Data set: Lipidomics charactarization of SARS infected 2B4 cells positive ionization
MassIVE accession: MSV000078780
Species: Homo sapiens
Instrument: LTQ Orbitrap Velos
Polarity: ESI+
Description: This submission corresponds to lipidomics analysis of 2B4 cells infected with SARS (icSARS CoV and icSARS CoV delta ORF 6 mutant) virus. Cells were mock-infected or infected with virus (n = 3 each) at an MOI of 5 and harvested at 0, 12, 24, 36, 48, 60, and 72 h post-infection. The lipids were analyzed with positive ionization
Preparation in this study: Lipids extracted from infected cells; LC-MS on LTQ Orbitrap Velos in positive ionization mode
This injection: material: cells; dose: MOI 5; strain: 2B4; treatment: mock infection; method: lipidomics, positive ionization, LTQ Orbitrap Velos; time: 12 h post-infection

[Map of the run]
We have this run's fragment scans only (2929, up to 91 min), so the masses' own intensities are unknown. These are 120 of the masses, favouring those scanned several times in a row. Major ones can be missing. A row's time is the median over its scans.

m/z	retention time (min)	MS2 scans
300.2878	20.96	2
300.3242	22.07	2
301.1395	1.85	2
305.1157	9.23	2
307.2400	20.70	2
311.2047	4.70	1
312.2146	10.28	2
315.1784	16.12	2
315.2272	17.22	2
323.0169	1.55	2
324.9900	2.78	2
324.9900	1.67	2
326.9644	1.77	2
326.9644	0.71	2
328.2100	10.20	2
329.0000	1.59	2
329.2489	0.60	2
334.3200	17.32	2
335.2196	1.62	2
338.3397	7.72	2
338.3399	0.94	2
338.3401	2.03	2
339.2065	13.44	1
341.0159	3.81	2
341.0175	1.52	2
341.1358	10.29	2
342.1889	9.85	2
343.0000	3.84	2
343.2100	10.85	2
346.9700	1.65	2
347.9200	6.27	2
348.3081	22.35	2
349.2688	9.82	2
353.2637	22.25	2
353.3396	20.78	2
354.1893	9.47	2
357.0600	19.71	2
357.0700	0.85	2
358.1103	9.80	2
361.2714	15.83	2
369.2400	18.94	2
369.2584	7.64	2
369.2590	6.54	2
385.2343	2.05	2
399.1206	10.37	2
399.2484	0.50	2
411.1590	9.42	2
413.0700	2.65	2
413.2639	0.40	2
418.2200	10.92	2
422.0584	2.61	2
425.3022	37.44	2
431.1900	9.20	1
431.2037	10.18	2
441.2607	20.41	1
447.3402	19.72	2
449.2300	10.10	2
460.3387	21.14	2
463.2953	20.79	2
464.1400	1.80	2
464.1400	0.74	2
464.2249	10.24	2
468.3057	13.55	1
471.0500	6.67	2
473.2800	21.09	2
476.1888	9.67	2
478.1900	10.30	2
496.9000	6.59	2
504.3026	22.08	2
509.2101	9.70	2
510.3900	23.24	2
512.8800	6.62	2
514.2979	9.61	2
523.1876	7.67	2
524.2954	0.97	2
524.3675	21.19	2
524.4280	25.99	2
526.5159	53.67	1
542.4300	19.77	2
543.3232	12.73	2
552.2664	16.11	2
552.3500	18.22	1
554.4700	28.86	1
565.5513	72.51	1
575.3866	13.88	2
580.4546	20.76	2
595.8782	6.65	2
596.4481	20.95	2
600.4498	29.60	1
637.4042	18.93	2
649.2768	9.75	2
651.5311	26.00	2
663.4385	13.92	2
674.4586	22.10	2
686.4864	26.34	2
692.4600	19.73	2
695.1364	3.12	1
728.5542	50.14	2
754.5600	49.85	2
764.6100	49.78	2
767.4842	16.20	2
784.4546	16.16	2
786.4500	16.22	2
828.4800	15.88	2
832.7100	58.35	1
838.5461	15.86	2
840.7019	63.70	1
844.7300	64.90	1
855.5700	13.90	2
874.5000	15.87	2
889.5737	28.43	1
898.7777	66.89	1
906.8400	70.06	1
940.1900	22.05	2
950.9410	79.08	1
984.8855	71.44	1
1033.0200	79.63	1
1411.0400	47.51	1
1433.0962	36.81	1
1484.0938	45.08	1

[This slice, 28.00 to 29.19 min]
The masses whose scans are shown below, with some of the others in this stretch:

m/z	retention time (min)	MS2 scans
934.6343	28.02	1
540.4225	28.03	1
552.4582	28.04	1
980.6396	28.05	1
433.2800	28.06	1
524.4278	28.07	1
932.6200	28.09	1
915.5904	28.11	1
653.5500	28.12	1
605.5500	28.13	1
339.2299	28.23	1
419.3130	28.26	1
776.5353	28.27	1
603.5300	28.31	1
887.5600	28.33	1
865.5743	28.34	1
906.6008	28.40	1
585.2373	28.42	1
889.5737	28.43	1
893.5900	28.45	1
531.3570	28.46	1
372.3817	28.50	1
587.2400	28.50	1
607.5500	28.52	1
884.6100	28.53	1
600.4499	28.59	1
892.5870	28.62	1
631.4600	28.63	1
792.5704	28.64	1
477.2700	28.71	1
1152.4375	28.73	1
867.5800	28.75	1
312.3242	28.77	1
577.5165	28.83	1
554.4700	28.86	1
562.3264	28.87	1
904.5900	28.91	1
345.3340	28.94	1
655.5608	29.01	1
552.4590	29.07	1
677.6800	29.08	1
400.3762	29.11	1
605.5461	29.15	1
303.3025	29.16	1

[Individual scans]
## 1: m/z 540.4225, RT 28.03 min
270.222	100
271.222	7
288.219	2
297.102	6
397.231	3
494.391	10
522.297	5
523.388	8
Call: Tentative composition C31H58NO6+. A better scan would help confirm this. Estimated probability 0.75.
Fragment ions: 270.222: C19H28N+

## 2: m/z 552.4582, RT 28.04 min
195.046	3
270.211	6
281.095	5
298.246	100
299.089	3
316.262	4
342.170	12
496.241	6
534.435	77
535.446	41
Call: Tentative composition C33H62NO5+. A better scan would help confirm this.

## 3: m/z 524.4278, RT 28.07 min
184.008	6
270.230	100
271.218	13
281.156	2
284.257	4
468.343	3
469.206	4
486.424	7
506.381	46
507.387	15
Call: Tentative composition C31H58NO5+. A better scan would help confirm this. Estimated probability 0.74.
Fragment ions: 284.257: C17H34NO2+

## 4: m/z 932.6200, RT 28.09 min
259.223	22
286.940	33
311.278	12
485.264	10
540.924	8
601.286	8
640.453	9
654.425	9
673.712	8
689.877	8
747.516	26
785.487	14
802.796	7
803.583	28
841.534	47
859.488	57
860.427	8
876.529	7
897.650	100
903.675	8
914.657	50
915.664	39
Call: Tentative composition C49H91NO13P+. A better scan would help confirm this.

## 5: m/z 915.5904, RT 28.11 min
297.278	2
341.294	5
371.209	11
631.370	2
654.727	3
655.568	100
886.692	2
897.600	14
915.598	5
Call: Probably PI 40:4, C49H87O13P, as [M+H]+. Estimated probability 0.76.
Fragment ions: 915.598: precursor; 655.568: C43H75O4+

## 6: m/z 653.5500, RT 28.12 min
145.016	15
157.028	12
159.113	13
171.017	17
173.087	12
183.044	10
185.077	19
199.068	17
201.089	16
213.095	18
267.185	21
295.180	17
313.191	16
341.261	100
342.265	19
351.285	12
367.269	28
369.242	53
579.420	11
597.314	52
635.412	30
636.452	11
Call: Tentative composition C43H73O4+. A better scan would help confirm this. Some main peaks are unassigned, so the spectrum may be mixed.

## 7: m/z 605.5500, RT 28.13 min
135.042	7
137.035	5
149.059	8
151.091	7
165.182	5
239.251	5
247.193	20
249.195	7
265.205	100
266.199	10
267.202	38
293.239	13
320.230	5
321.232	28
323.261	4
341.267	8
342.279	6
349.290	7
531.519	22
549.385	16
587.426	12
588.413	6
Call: Tentative composition C39H73O4+. A better scan would help confirm this.

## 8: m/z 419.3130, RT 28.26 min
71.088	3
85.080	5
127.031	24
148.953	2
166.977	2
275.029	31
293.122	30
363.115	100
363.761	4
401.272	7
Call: Tentative composition C26H43O4+. A better scan would help confirm this. Some main peaks are unassigned, so the spectrum may be mixed.

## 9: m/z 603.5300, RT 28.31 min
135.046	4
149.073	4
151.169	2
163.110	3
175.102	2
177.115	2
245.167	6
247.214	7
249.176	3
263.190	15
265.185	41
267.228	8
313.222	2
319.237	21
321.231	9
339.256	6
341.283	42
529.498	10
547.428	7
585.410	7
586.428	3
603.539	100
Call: Composition C39H71O4+; not identified further. A better scan would help confirm this. Some main peaks are unassigned, so the spectrum may be mixed.

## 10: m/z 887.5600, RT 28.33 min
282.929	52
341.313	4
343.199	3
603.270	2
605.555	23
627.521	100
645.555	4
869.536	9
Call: Ion C45H85NaO13P+, likely [M+Na]+ of C45H85O13P; structure open. Estimated probability 0.92. Class: Glycerophospholipids. A better scan would help confirm this.

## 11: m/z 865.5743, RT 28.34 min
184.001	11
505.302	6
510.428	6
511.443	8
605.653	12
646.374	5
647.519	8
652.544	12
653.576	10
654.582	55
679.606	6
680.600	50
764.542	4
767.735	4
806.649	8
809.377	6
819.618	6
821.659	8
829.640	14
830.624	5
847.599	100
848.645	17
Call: Composition C45H86O13P+; not identified further. This ion alone may not settle the call.

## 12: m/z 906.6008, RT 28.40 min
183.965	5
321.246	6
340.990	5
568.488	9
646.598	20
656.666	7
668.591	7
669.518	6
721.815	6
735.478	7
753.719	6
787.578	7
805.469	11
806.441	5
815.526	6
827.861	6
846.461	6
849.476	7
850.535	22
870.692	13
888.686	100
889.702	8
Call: Tentative composition C47H89NO13P+. This ion alone may not settle the call. Some main peaks are unassigned, so the spectrum may be mixed.

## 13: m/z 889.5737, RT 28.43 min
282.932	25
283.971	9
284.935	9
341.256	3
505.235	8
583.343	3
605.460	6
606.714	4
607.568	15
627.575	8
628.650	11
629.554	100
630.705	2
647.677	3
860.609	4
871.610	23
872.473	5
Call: Probably PI 38:3, C47H85O13P, as [M+H]+. Estimated probability 0.74.
Fragment ions: 607.568: C39H75O4+; 505.235: C20H42O12P+

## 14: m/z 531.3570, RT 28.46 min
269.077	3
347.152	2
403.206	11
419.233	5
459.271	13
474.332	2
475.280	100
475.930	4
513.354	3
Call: Tentative composition C32H52O4P+. A better scan would help confirm this. Some main peaks are unassigned, so the spectrum may be mixed.

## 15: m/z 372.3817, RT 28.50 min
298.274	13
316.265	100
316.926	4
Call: Composition C23H50NO2+; not identified further. A better scan would help confirm this. Some main peaks are unassigned, so the spectrum may be mixed.

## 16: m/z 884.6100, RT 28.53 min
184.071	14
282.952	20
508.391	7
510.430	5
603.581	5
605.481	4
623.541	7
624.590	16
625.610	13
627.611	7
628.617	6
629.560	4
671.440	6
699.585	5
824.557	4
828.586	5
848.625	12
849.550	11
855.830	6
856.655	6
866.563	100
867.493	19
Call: Tentative composition C52H87NO8P+. Some main peaks are unassigned, so the spectrum may be mixed.

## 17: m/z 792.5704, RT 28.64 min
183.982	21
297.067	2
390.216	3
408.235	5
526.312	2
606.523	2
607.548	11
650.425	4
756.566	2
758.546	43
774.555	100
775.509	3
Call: Tentatively the lipid PS 36:0 (C42H82NO10P, [M+H]+). A better scan would help confirm this. Estimated probability 0.66.
Fragment ions: 774.555: C42H81NO9P+

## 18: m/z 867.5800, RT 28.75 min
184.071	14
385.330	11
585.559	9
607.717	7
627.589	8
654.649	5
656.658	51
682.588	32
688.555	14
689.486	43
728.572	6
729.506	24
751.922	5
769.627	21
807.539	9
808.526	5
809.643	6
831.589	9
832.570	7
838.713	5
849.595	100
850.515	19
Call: Tentative composition C47H84N2O10P+. This ion alone may not settle the call. Estimated probability 0.69.
Fragment ions: 654.649: C45H84NO+; 184.071: C5H15NO4P+

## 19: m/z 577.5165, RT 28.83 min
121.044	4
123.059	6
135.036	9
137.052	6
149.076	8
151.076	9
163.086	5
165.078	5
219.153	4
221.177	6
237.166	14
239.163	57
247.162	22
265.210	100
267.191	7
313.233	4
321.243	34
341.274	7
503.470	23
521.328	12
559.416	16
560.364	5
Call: Composition C37H69O4+; not identified further. A better scan would help confirm this.

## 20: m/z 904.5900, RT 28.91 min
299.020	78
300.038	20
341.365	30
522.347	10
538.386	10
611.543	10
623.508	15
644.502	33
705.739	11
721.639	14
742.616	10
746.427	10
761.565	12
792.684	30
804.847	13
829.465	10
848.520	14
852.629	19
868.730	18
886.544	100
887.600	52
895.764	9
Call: Tentative composition C47H87NO13P+. A better scan would help confirm this. Estimated probability 0.72.
Fragment ions: 848.520: C43H79NO13P+; 746.427: C37H65NO12P+; 721.639: C45H85O6+; 538.386: C27H57NO7P+

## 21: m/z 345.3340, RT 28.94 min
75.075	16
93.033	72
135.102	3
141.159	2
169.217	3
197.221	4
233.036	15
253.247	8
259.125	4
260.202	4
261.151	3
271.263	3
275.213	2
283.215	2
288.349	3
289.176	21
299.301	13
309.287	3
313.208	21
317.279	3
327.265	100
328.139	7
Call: Tentative composition C21H45O3+. A better scan would help confirm this. Some main peaks are unassigned, so the spectrum may be mixed.

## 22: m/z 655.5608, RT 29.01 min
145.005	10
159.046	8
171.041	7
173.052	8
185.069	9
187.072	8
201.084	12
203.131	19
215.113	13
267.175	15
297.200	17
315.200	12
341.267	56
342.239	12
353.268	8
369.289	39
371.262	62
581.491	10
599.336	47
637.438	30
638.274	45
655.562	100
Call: Composition C43H75O4+; not identified further. A better scan would help confirm this.

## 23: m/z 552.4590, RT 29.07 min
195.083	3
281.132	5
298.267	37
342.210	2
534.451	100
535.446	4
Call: Tentative composition C33H62NO5+. Estimated probability 0.61.
Fragment ions: 534.451: C33H60NO4+

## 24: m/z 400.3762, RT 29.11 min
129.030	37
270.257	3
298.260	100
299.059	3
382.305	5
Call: Tentative composition C24H50NO3+. A better scan would help confirm this. Some main peaks are unassigned, so the spectrum may be mixed.

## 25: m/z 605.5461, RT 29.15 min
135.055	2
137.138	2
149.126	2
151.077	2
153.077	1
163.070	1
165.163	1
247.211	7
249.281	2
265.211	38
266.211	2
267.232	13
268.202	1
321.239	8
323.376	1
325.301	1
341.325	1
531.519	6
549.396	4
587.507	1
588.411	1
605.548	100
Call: Composition C39H73O4+; not identified further. A better scan would help confirm this.

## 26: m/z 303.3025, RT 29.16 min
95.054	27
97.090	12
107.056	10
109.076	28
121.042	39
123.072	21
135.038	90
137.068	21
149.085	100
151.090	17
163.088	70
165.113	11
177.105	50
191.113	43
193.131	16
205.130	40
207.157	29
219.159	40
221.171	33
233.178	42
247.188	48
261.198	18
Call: Tentative composition C22H39+. A better scan would help confirm this. Some main peaks are unassigned, so the spectrum may be mixed.

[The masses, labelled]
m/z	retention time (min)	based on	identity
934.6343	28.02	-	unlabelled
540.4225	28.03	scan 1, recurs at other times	tentatively C31H58NO6+ (perhaps background, or a peak's tail)
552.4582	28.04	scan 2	tentatively C33H62NO5+
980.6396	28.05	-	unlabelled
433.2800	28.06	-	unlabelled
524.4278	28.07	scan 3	tentatively C31H58NO5+
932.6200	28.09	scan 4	tentatively C49H91NO13P+
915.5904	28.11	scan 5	likely PI 40:4, C49H87O13P [M+H]+
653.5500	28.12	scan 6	tentatively C43H73O4+ (the spectrum may be mixed)
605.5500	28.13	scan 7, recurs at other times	tentatively C39H73O4+ (perhaps background, or a peak's tail)
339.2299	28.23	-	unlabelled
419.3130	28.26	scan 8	tentatively C26H43O4+ (the spectrum may be mixed)
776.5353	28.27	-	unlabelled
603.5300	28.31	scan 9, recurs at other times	probably C39H71O4+ (the spectrum may be mixed) (perhaps background, or a peak's tail)
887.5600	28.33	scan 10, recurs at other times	probably C45H85O13P [M+Na]+ (perhaps background, or a peak's tail)
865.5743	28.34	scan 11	probably C45H86O13P+
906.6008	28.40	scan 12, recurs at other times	tentatively C47H89NO13P+ (the spectrum may be mixed) (perhaps background, or a peak's tail)
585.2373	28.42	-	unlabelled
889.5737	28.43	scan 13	likely PI 38:3, C47H85O13P [M+H]+
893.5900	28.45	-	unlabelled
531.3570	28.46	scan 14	tentatively C32H52O4P+ (the spectrum may be mixed)
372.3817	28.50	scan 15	probably C23H50NO2+ (the spectrum may be mixed)
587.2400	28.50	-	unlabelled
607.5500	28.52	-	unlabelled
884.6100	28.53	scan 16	tentatively C52H87NO8P+ (the spectrum may be mixed)
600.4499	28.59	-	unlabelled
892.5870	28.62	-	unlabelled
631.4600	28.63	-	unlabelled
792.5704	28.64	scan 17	tentatively PS 36:0, C42H82NO10P [M+H]+
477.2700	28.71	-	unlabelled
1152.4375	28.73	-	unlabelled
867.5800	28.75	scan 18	tentatively C47H84N2O10P+
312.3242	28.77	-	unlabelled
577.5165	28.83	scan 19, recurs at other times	probably C37H69O4+ (perhaps background, or a peak's tail)
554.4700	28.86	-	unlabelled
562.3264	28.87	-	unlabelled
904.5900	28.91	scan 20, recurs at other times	tentatively C47H87NO13P+ (perhaps background, or a peak's tail)
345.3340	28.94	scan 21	tentatively C21H45O3+ (the spectrum may be mixed)
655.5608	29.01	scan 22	probably C43H75O4+
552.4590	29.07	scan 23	tentatively C33H62NO5+
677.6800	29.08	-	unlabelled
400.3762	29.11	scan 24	tentatively C24H50NO3+ (the spectrum may be mixed)
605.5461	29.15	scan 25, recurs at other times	probably C39H73O4+ (perhaps background, or a peak's tail)
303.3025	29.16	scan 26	tentatively C22H39+ (the spectrum may be mixed)